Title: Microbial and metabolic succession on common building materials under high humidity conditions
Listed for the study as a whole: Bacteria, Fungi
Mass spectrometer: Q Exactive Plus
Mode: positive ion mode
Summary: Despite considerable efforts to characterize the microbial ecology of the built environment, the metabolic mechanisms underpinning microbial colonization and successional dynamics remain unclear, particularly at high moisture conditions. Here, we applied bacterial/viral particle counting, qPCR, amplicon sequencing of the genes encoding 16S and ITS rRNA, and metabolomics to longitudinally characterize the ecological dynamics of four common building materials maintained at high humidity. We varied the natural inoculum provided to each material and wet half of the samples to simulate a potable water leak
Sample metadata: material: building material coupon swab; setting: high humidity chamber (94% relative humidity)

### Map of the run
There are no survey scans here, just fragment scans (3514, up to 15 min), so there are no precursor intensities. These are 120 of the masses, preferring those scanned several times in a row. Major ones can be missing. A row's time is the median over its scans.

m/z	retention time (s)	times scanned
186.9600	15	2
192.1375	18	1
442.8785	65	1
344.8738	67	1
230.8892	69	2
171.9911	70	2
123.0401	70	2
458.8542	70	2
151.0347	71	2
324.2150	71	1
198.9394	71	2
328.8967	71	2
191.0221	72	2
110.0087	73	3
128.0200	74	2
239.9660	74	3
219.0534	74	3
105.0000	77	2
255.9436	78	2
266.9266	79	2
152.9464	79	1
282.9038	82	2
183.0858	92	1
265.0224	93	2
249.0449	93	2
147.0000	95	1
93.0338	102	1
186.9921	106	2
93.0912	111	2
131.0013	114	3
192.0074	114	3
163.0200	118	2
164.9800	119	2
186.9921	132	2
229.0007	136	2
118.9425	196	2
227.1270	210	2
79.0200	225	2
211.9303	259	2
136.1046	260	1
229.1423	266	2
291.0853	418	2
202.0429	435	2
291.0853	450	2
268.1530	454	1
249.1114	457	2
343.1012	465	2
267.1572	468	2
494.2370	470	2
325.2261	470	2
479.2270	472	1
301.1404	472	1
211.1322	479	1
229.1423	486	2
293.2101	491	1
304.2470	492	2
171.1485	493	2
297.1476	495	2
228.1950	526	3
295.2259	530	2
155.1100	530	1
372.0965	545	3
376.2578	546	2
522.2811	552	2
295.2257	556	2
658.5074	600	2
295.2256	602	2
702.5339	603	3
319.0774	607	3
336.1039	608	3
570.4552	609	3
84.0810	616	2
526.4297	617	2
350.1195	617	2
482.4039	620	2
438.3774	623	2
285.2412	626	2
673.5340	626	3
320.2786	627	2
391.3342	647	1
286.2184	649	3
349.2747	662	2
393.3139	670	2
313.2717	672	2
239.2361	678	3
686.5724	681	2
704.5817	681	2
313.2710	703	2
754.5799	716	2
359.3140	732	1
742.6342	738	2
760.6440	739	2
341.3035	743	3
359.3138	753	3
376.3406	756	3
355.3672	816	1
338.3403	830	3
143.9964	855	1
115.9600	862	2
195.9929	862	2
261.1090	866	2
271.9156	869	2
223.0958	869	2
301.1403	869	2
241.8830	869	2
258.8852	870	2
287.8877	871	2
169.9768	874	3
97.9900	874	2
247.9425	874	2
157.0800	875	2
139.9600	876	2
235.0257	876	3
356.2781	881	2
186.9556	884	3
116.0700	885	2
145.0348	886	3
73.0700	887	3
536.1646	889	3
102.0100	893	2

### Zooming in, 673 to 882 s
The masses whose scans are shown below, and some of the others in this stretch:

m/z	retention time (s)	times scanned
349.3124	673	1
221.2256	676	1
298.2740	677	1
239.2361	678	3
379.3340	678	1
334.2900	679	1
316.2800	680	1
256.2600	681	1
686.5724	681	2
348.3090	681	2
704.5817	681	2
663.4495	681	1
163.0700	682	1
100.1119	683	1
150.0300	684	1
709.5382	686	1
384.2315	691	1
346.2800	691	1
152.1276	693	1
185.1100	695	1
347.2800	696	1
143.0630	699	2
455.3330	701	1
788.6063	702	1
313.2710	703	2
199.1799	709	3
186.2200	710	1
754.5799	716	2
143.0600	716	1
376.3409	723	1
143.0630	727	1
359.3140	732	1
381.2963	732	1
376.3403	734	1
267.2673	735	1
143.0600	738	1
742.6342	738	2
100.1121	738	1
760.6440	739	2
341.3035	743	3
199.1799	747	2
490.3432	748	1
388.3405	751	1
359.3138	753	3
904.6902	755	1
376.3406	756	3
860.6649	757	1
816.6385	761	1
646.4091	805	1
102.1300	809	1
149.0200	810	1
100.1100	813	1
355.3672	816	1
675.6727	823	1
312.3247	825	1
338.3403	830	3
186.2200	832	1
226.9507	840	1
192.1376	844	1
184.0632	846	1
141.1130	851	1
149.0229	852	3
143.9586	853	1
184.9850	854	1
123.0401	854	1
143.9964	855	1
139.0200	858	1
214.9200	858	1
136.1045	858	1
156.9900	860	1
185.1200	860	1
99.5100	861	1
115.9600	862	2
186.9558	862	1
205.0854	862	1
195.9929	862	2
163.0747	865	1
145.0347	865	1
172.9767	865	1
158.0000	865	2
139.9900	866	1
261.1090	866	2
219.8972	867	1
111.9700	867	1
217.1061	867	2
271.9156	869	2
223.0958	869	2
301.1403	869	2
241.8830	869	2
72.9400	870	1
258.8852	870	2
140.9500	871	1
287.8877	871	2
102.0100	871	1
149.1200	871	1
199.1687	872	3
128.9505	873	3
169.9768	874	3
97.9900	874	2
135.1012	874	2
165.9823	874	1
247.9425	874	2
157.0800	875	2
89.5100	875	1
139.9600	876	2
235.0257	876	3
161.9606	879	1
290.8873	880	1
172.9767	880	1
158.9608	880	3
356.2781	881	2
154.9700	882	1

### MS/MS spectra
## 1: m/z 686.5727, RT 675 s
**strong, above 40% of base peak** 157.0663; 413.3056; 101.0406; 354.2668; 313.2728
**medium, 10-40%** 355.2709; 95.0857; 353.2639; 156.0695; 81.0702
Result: Low-mass fragments fit 95.0857 C7H11+, 81.0702 C6H9+.

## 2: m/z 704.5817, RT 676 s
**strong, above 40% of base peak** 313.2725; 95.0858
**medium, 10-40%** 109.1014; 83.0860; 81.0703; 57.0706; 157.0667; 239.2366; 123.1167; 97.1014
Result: Low-mass fragments fit 123.1167 C9H15+, 109.1014 C8H13+, 97.1014 C7H13+, 95.0858 C7H11+, 83.0860 C6H11+, 81.0703 C6H9+, 57.0706 C4H9+.

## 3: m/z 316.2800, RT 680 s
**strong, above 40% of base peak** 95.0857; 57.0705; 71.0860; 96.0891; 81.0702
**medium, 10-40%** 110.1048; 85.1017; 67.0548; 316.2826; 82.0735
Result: Low-mass fragments fit 95.0857 C7H11+, 85.1017 C6H13+, 81.0702 C6H9+, 71.0860 C5H11+, 67.0548 C5H7+, 57.0705 C4H9+.

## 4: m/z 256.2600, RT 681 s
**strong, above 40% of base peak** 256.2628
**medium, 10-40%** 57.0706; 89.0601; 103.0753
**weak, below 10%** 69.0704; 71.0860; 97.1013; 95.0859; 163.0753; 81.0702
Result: Tentative composition C16H34NO+. Confidence 0.77.
Peaks: 256.2628: C16H34NO+ precursor | 97.1013: C7H13+ | 95.0859: C7H11+ | 81.0702: C6H9+ | 71.0860: C5H11+ | 69.0704: C5H9+ | 57.0706: C4H9+

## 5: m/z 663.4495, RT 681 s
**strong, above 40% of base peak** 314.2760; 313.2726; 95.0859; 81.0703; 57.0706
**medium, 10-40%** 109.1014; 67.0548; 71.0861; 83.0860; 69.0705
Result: Tentative composition C42H64O4P+. This scan alone may not settle the call. Confidence 0.59.
Possible structures for C42H63O4P [M+H]+ (probability): Tris(2,4-di-tert-butylphenyl)phosphate, CC(C)(C)c1ccc(OP(=O)(Oc2ccc(C(C)(C)C)cc2C(C)(C)C)Oc2ccc(C(C)(C)C)cc2C(C)(C)C)c(C(C)(C)C)c1, p=20% | none of these, p=80%
Peaks: 109.1014: C8H13+ | 95.0859: C7H11+ | 83.0860: C6H11+ | 81.0703: C6H9+ | 71.0861: C5H11+ | 69.0705: C5H9+ | 67.0548: C5H7+ | 57.0706: C4H9+

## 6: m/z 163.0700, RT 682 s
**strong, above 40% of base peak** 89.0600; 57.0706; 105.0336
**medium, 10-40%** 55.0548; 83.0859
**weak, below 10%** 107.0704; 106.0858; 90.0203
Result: Low-mass fragments fit 107.0704 C4H11O3+, 89.0600 C4H9O2+. Commonly read as 89.0600 (polyethylene glycol unit), though other structures fit.

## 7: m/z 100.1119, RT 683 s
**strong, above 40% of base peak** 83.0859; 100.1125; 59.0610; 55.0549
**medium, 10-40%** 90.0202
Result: Composition C6H14N+; not identified further. Confidence 1.00. Class: Organonitrogen compounds.
Peaks: 100.1125: C6H14N+ precursor | 83.0859: C6H11+ | 55.0549: C4H7+

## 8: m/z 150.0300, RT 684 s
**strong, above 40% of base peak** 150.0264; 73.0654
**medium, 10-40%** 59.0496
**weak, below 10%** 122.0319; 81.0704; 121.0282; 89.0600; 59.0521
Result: Low-mass fragments fit 89.0600 C4H9O2+, 59.0496 C3H7O+.

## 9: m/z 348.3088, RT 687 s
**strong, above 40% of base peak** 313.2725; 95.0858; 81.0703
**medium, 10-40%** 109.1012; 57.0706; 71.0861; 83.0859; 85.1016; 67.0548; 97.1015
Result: Tentative: MG 16:0 (C19H38O4, [M+NH4]+). Branching and the place of the chain on the backbone are not determined. (monoacylglycerol).
Peaks: 313.2725: C19H37O3+ | 109.1012: C8H13+ | 97.1015: C7H13+ | 95.0858: C7H11+ | 85.1016: C6H13+ | 83.0859: C6H11+ | 81.0703: C6H9+ | 71.0861: C5H11+

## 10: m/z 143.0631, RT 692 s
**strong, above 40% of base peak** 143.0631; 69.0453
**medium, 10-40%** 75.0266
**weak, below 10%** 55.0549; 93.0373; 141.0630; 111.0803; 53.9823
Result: Ion C6H11N2S+, likely [M+H]+ of C6H10N2S; structure open. This scan alone may not settle the call. Confidence 0.80.
Possible structures for C6H10N2S [M+H]+ (probability): 3-imidazol-1-ylpropane-1-thiol, SCCCn1ccnc1, p=39% | none of these, p=61%
Peaks: 143.0631: C6H11N2S+ precursor | 75.0266: C3H7S+ | 69.0453: C3H5N2+ | 55.0549: C4H7+

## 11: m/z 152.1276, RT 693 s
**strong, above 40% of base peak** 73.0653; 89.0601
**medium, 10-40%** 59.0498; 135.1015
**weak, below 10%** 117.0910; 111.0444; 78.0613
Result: [M+NH4]+ of C6H14O3, probably 2-(2-Ethoxyethoxy)ethanol, CCOCCOCCO. Confidence 0.81. Class: Organooxygen compounds.
Possible structures for C6H14O3 [M+NH4]+ (probability): 2-(2-Ethoxyethoxy)ethanol, CCOCCOCCO, p=81% | none of these, p=19%
Peaks: 135.1015: C6H15O3+ | 117.0910: C6H13O2+ | 89.0601: C4H9O2+ | 73.0653: C4H9O+ | 59.0498: C3H7O+

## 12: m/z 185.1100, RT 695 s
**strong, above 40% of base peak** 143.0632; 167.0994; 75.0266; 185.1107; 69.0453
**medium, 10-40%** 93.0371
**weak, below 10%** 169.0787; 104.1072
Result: Precursor loses H2O to 167.0994, C3H6 to 143.0632. Low-mass fragments fit 69.0453 C3H5N2+.

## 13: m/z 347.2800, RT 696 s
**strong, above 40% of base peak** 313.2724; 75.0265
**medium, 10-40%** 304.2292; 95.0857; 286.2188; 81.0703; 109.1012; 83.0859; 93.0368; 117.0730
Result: Low-mass fragments fit 109.1012 C8H13+, 95.0857 C7H11+, 83.0859 C6H11+, 81.0703 C6H9+.

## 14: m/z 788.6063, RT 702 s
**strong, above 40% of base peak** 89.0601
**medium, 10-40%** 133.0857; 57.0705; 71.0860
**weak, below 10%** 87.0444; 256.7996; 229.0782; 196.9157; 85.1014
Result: Ion C40H86NO13+, likely [M+NH4]+ of C40H82O13; structure open. Confidence 0.97. Class: Organooxygen compounds.
Possible structures for C40H82O13 [M+NH4]+ (probability): CCCCCCCCCCCCCCCCOCCOCCOCCOCCOCCOCCOCCOCCOCCOCCOCCOCCO, p=48% | CCCCCCCCCCCCC(CC)COCCOCCOCCOCCOCCOCCOCCOCCOCCOCCOCCOCCO, p=3% | none of these, p=49%
Peaks: 133.0857: C6H13O3+ | 89.0601: C4H9O2+ | 87.0444: C4H7O2+ | 85.1014: C6H13+ | 71.0860: C5H11+ | 57.0705: C4H9+

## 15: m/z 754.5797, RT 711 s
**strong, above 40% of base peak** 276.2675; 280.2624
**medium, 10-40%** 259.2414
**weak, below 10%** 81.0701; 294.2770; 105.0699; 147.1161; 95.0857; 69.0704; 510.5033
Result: Ion C43H80NO9+, likely [M+H]+ of C43H79NO9; structure open. Confidence 0.91.
Peaks: 510.5033: C36H64N+ | 294.2770: C19H36NO+ | 280.2624: C18H34NO+ | 276.2675: C19H34N+ | 259.2414: C19H31+ | 147.1161: C11H15+ | 105.0699: C8H9+ | 95.0857: C7H11+ | 81.0701: C6H9+ | 69.0704: C5H9+

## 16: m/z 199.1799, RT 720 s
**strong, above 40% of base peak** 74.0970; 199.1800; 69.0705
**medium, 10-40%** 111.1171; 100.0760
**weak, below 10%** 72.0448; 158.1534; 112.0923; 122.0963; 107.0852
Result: Ion C11H23N2O+, likely [M+H]+ of C11H22N2O; structure open. Confidence 0.76.
Possible structures for C11H22N2O [M+H]+ (probability): 3-cyclohexyl-1,1-diethylurea, CCN(CC)C(=O)NC1CCCCC1, p=29% | none of these, p=71%
Peaks: 199.1800: C11H23N2O+ precursor | 158.1534: C9H20NO+ | 122.0963: C8H12N+ | 111.1171: C8H15+ | 107.0852: C8H11+ | 100.0760: C5H10NO+ | 74.0970: C4H12N+ | 72.0448: C3H6NO+ | 69.0705: C5H9+

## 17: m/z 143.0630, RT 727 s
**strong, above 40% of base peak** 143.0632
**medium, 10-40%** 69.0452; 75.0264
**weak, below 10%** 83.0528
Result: Ion C6H11N2S+, likely [M+H]+ of C6H10N2S; structure open. Confidence 0.91.
Peaks: 143.0632: C6H11N2S+ precursor | 75.0264: C3H7S+ | 69.0452: C3H5N2+

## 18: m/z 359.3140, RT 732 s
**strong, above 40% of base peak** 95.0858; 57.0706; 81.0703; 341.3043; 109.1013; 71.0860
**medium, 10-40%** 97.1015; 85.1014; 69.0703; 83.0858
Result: [M+H]+ of MG 18:0, C21H42O4; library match, given at the level the spectrum supports. The spectrum gives chain length, not branching or attachment site.
Peaks: 341.3043: C21H41O3+ | 109.1013: C8H13+ | 97.1015: C7H13+ | 95.0858: C7H11+ | 85.1014: C6H13+ | 83.0858: C6H11+ | 81.0703: C6H9+ | 71.0860: C5H11+ | 69.0703: C5H9+ | 57.0706: C4H9+

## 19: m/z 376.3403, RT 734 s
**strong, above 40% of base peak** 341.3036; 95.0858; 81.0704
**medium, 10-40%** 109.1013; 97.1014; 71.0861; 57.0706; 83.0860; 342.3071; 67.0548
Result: Appears at about the same time as scan 18, and together they fit one molecule, C21H42O4, as [M+H]+ there and [M+NH4]+ here. Level 3: C21H42O4 | [M+NH4]+ | MG 18:0 or isomer.
Peaks: 341.3036: C21H41O3+ | 109.1013: C8H13+ | 97.1014: C7H13+ | 95.0858: C7H11+ | 83.0860: C6H11+ | 81.0704: C6H9+ | 71.0861: C5H11+

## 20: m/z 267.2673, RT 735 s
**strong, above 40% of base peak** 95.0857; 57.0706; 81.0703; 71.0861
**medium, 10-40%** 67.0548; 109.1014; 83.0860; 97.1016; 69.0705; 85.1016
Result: Composition C18H35O+; not identified further. Confidence 1.00.
Peaks: 109.1014: C8H13+ | 97.1016: C7H13+ | 95.0857: C7H11+ | 85.1016: C6H13+ | 83.0860: C6H11+ | 81.0703: C6H9+ | 71.0861: C5H11+ | 69.0705: C5H9+ | 67.0548: C5H7+ | 57.0706: C4H9+

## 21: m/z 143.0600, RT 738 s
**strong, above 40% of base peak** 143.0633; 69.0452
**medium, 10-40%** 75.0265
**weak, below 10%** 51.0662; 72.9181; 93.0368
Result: Low-mass fragments fit 69.0452 C3H5N2+. Ranked ion formulas (unconfirmed): C9H7N2+, score 0.39.

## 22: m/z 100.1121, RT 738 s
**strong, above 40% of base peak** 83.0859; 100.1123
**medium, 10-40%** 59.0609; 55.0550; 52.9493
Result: Composition C6H14N+; not identified further. Confidence 1.00.
Peaks: 100.1123: C6H14N+ precursor | 83.0859: C6H11+ | 55.0550: C4H7+

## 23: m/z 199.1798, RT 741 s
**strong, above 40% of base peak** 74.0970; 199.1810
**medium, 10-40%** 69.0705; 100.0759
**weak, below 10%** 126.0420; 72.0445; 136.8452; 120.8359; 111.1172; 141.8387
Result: Ion C11H23N2O+, likely [M+H]+ of C11H22N2O; structure open. Confidence 0.92.
Possible structures for C11H22N2O [M+H]+ (probability): 3-cyclohexyl-1,1-diethylurea, CCN(CC)C(=O)NC1CCCCC1, p=20% | none of these, p=80%
Peaks: 199.1810: C11H23N2O+ precursor | 111.1172: C8H15+ | 100.0759: C5H10NO+ | 74.0970: C4H12N+ | 72.0445: C3H6NO+ | 69.0705: C5H9+

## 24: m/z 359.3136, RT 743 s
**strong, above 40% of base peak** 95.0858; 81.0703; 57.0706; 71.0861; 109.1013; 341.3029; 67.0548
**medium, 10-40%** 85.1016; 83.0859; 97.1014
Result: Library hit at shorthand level: MG 18:0 | C21H42O4 | [M+H]+. Belongs to monoacylglycerol.
Peaks: 341.3029: C21H41O3+ | 109.1013: C8H13+ | 97.1014: C7H13+ | 95.0858: C7H11+ | 85.1016: C6H13+ | 83.0859: C6H11+ | 81.0703: C6H9+ | 71.0861: C5H11+ | 67.0548: C5H7+ | 57.0706: C4H9+

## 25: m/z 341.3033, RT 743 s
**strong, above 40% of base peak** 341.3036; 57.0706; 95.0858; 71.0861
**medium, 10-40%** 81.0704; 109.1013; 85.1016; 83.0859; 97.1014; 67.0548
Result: Composition C21H41O3+; not identified further. Confidence 1.00. Class: Glycerolipids.
Peaks: 341.3036: C21H41O3+ precursor | 109.1013: C8H13+ | 97.1014: C7H13+ | 95.0858: C7H11+ | 85.1016: C6H13+ | 83.0859: C6H11+ | 81.0704: C6H9+ | 71.0861: C5H11+ | 67.0548: C5H7+ | 57.0706: C4H9+

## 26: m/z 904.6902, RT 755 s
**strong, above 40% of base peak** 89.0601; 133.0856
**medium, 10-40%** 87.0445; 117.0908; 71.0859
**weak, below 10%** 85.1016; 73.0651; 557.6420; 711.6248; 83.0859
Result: Ion C46H98NO15+, likely [M+NH4]+ of C46H94O15; structure open. Confidence 0.93.
Possible structures for C46H94O15 [M+NH4]+ (probability): CCCCCCCCCCCCCCCCCCOCCOCCOCCOCCOCCOCCOCCOCCOCCOCCOCCOCCOCCOCCO, p=49% | none of these, p=51%
Peaks: 133.0856: C6H13O3+ | 117.0908: C6H13O2+ | 89.0601: C4H9O2+ | 87.0445: C4H7O2+ | 85.1016: C6H13+ | 73.0651: C4H9O+ | 71.0859: C5H11+

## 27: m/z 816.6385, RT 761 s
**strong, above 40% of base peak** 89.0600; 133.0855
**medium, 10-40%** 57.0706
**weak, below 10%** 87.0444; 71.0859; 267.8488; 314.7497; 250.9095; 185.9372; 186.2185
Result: Ion C42H90NO13+, likely [M+NH4]+ of C42H86O13; structure open. Confidence 0.93. Class: Organooxygen compounds.
Possible structures for C42H86O13 [M+NH4]+ (probability): CCCCCCCCCCCCCCCCCCOCCOCCOCCOCCOCCOCCOCCOCCOCCOCCOCCOCCO, p=49% | none of these, p=51%
Peaks: 133.0855: C6H13O3+ | 89.0600: C4H9O2+ | 87.0444: C4H7O2+ | 71.0859: C5H11+ | 57.0706: C4H9+

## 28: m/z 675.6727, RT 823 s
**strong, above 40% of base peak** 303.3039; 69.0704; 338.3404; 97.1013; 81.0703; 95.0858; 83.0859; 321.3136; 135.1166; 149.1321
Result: Composition C44H87N2O2+; not identified further. Confidence 0.99. Class: Fatty Acyls.
Peaks: 338.3404: C22H44NO+ | 321.3136: C22H41O+ | 303.3039: C22H39+ | 149.1321: C11H17+ | 135.1166: C10H15+ | 97.1013: C7H13+ | 95.0858: C7H11+ | 83.0859: C6H11+ | 81.0703: C6H9+ | 69.0704: C5H9+

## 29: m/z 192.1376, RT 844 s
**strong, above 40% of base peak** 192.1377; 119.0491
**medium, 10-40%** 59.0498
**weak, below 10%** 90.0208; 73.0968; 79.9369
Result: Composition C12H18NO+; not identified further. Confidence 1.00. Class: Benzene and substituted derivatives.
Peaks: 192.1377: C12H18NO+ precursor | 119.0491: C8H7O+ | 59.0498: C3H7O+

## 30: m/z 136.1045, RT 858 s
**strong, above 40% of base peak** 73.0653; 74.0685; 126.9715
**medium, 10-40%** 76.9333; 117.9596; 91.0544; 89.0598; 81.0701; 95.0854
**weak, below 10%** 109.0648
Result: Composition C6H15O3+; not identified further. What was isolated is the M+1 isotope of that ion.

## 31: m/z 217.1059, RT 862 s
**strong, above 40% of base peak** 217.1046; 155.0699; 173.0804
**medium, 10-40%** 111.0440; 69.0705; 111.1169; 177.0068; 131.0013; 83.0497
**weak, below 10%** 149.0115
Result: Ranked ion formulas (unconfirmed): C10H17O5+, score 0.85. The first would be C10H16O5 as [M+H]+. Assuming C10H17O5+: assigned ions: 173.0804 C8H13O4+, 155.0699 C8H11O3+, 111.1169 C8H15+, 111.0440 C6H7O2+, 83.0497 C5H7O+, 69.0705 C5H9+.

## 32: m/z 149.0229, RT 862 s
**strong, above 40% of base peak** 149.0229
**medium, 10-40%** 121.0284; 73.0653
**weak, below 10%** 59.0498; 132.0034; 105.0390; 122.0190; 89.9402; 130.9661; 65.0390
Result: Composition C8H5O3+; not identified further. This scan alone may not settle the call.

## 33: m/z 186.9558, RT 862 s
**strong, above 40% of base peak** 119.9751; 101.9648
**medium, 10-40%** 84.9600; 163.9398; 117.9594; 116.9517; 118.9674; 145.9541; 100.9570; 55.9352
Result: Likely inorganic or metal-containing ion. Confidence 0.80.

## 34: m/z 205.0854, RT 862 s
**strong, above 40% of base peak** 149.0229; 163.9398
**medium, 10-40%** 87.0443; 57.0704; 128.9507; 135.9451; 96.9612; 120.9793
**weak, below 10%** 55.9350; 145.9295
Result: Tentatively Monobutyl phthalate, CCCCOC(=O)c1ccccc1C(=O)O or a related isomer (C12H14O4, [M+H-H2O]+). Confidence 0.66.
Possible structures for C12H14O4 [M+H-H2O]+ (probability): Monobutyl phthalate, CCCCOC(=O)c1ccccc1C(=O)O, p=30% | none of these, p=70%
Peaks: 149.0229: C8H5O3+ | 87.0443: C4H7O2+ | 57.0704: C4H9+

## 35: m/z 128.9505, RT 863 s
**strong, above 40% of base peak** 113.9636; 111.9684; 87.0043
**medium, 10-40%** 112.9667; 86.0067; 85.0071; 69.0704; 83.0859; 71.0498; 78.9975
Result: Tentative composition C2H3Cl2O2+. This spectrum alone may not be enough to confirm it. Some main peaks are unassigned, so the spectrum may be mixed.

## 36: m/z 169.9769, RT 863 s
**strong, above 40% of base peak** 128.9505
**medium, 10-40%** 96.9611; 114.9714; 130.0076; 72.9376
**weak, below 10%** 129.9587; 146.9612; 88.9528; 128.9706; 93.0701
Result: Likely iron adduct ion: FeC4H6N2O2+. Confidence 0.97.

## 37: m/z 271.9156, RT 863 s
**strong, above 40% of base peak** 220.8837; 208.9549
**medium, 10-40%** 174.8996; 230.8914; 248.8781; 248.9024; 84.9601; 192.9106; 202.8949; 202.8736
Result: Likely inorganic or metal-containing ion. Confidence 0.80.

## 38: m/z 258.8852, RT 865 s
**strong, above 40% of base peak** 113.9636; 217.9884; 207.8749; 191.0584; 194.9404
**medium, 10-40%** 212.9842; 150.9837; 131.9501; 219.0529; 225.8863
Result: Likely inorganic or metal-containing ion. Confidence 0.80.

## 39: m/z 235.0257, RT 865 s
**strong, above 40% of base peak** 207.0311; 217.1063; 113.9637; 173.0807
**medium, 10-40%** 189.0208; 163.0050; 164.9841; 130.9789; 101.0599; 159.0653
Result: Likely iron adduct ion: FeC7H15O5+. Confidence 0.90.

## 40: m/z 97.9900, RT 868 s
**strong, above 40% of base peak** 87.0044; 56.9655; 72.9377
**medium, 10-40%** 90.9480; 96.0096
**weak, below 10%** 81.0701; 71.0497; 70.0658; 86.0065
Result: Likely inorganic or metal-containing ion. This scan alone may not settle the call. Confidence 0.78.

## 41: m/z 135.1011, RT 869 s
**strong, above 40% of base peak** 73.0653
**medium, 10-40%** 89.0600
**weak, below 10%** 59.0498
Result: [M+H]+ of C6H14O3, probably 2-(2-Ethoxyethoxy)ethanol, CCOCCOCCO. Confidence 0.80. Class: Organooxygen compounds.
Possible structures for C6H14O3 [M+H]+ (probability): 2-(2-Ethoxyethoxy)ethanol, CCOCCOCCO, p=80% | none of these, p=20%
Peaks: 89.0600: C4H9O2+ | 73.0653: C4H9O+ | 59.0498: C3H7O+

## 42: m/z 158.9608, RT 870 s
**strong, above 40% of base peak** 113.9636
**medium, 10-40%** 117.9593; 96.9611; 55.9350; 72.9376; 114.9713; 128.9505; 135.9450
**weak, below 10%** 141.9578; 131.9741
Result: Likely inorganic or metal-containing ion. Confidence 0.80.

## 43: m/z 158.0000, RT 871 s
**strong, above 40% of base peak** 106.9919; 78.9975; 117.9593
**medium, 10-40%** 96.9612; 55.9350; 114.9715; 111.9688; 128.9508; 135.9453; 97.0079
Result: Likely inorganic or metal-containing ion. Confidence 0.80.

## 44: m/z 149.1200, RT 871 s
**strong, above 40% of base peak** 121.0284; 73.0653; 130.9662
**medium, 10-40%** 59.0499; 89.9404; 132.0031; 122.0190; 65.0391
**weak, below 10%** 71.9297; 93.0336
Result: No confident match or formula.

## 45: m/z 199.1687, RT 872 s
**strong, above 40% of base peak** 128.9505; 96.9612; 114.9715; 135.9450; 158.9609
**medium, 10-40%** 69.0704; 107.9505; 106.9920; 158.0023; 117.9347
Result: Tentative composition C12H23O2+. Some main peaks are unassigned, so the spectrum may be mixed.

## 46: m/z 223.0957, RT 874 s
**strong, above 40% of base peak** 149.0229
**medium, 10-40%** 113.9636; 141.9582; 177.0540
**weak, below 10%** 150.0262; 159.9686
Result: Best structure, with high confidence: Diethyl phthalate, CCOC(=O)c1ccccc1C(=O)OCC (C12H14O4, [M+H]+). Confidence 0.95. Class: Benzene and substituted derivatives.
Possible structures for C12H14O4 [M+H]+ (probability): Diethyl phthalate, CCOC(=O)c1ccccc1C(=O)OCC, p=95% | none of these, p=5%
Peaks: 177.0540: C10H9O3+ | 149.0229: C8H5O3+

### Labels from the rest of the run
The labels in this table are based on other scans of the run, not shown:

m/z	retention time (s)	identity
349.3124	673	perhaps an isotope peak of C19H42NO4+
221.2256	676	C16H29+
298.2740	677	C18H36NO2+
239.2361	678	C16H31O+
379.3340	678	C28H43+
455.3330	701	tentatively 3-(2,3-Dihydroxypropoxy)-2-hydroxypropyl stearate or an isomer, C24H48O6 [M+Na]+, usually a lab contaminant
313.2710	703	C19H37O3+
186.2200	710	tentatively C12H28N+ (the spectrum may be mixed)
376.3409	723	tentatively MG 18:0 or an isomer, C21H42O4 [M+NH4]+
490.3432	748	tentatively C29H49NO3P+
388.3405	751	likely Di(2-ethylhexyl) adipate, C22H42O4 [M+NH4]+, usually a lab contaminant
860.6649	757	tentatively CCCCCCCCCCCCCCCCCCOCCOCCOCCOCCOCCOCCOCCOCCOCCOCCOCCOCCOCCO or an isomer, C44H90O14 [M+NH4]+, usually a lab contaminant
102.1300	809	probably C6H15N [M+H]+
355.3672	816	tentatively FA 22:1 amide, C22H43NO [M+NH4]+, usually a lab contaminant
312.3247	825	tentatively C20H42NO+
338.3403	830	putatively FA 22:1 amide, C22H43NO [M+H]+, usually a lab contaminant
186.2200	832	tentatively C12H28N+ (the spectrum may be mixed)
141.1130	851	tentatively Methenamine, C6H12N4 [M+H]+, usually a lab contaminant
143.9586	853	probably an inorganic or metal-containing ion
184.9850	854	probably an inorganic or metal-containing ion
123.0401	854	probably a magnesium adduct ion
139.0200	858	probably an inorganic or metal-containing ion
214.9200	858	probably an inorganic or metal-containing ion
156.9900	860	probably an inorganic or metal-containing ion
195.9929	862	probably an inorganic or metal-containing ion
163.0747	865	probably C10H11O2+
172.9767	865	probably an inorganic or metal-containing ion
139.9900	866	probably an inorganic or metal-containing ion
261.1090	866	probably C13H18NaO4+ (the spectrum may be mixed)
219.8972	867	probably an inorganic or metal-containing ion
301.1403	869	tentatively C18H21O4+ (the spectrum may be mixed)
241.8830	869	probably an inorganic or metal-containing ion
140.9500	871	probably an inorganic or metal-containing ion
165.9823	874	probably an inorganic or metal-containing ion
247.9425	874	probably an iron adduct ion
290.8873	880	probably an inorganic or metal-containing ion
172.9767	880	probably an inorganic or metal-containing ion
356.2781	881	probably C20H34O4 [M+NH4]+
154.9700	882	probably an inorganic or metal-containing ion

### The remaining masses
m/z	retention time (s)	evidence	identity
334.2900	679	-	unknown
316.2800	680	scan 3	unknown
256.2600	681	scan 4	tentatively C16H34NO+
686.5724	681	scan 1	unknown
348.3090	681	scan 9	tentatively MG 16:0 or an isomer, C19H38O4 [M+NH4]+
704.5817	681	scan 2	unknown
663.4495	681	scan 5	tentatively C42H64O4P+
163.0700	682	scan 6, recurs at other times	unknown (perhaps background, or a peak's tail)
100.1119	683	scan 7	C6H14N+
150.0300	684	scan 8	unknown
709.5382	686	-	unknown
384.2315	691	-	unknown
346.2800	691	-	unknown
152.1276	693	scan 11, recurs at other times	likely 2-(2-Ethoxyethoxy)ethanol, C6H14O3 [M+NH4]+, usually a lab contaminant (perhaps background, or a peak's tail)
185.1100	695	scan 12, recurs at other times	unknown (perhaps background, or a peak's tail)
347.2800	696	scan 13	unknown
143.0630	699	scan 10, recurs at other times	probably C6H10N2S [M+H]+ (perhaps background, or a peak's tail)
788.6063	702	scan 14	probably C40H82O13 [M+NH4]+
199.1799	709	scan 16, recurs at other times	probably C11H22N2O [M+H]+ (perhaps background, or a peak's tail)
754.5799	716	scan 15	probably C43H79NO9 [M+H]+
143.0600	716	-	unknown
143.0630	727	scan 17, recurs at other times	probably C6H10N2S [M+H]+ (perhaps background, or a peak's tail)
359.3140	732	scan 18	putatively MG 18:0, C21H42O4 [M+H]+
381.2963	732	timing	probably [M+Na]+ of the molecule that gives 359.3140 (putatively MG 18:0)
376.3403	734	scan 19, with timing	probably [M+NH4]+ of the molecule that gives 359.3140 (putatively MG 18:0)
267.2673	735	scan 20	C18H35O+
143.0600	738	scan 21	unknown
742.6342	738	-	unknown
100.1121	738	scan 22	C6H14N+
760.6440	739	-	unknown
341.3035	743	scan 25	C21H41O3+
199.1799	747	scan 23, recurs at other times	probably C11H22N2O [M+H]+ (perhaps background, or a peak's tail)
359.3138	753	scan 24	putatively MG 18:0, C21H42O4 [M+H]+
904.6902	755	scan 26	probably C46H94O15 [M+NH4]+
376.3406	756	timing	probably [M+NH4]+ of the molecule that gives 359.3138 (putatively MG 18:0)
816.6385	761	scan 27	probably C42H86O13 [M+NH4]+
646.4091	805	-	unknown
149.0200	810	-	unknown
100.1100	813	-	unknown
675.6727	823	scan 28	C44H87N2O2+
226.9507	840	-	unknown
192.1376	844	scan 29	C12H18NO+
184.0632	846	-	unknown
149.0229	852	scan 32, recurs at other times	probably C8H5O3+ (perhaps background, or a peak's tail)
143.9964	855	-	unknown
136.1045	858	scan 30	perhaps an isotope peak of C6H15O3+
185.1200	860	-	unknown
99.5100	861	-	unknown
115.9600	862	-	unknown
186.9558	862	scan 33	probably an inorganic or metal-containing ion
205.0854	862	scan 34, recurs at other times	tentatively Monobutyl phthalate or an isomer, C12H14O4 [M+H-H2O]+, usually a lab contaminant (perhaps background, or a peak's tail)
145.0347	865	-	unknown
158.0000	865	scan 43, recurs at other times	probably an inorganic or metal-containing ion (perhaps background, or a peak's tail)
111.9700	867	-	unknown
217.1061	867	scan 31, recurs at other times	unknown (perhaps background, or a peak's tail)
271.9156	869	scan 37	probably an inorganic or metal-containing ion
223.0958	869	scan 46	Diethyl phthalate, C12H14O4 [M+H]+, usually a lab contaminant
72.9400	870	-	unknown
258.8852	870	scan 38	probably an inorganic or metal-containing ion
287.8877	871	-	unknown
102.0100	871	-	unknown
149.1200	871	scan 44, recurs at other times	unknown (perhaps background, or a peak's tail)
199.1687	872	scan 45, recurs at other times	tentatively C12H23O2+ (the spectrum may be mixed) (perhaps background, or a peak's tail)
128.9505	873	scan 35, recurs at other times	tentatively C2H3Cl2O2+ (the spectrum may be mixed) (perhaps background, or a peak's tail)
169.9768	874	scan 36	probably an iron adduct ion
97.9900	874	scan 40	probably an inorganic or metal-containing ion
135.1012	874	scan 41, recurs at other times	likely 2-(2-Ethoxyethoxy)ethanol, C6H14O3 [M+H]+, usually a lab contaminant (perhaps background, or a peak's tail)
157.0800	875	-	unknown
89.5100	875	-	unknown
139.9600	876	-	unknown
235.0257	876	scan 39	probably an iron adduct ion
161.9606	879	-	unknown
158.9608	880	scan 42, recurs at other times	probably an inorganic or metal-containing ion (perhaps background, or a peak's tail)

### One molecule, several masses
- At 732 s, 3 masses probably come from one molecule, putatively MG 18:0 (C21H42O4): 359.3140 [M+H]+, 381.2963 [M+Na]+ and 376.3403 [M+NH4]+.
- At 753 s, 2 masses probably come from one molecule, putatively MG 18:0 (C21H42O4): 359.3138 [M+H]+ and 376.3406 [M+NH4]+.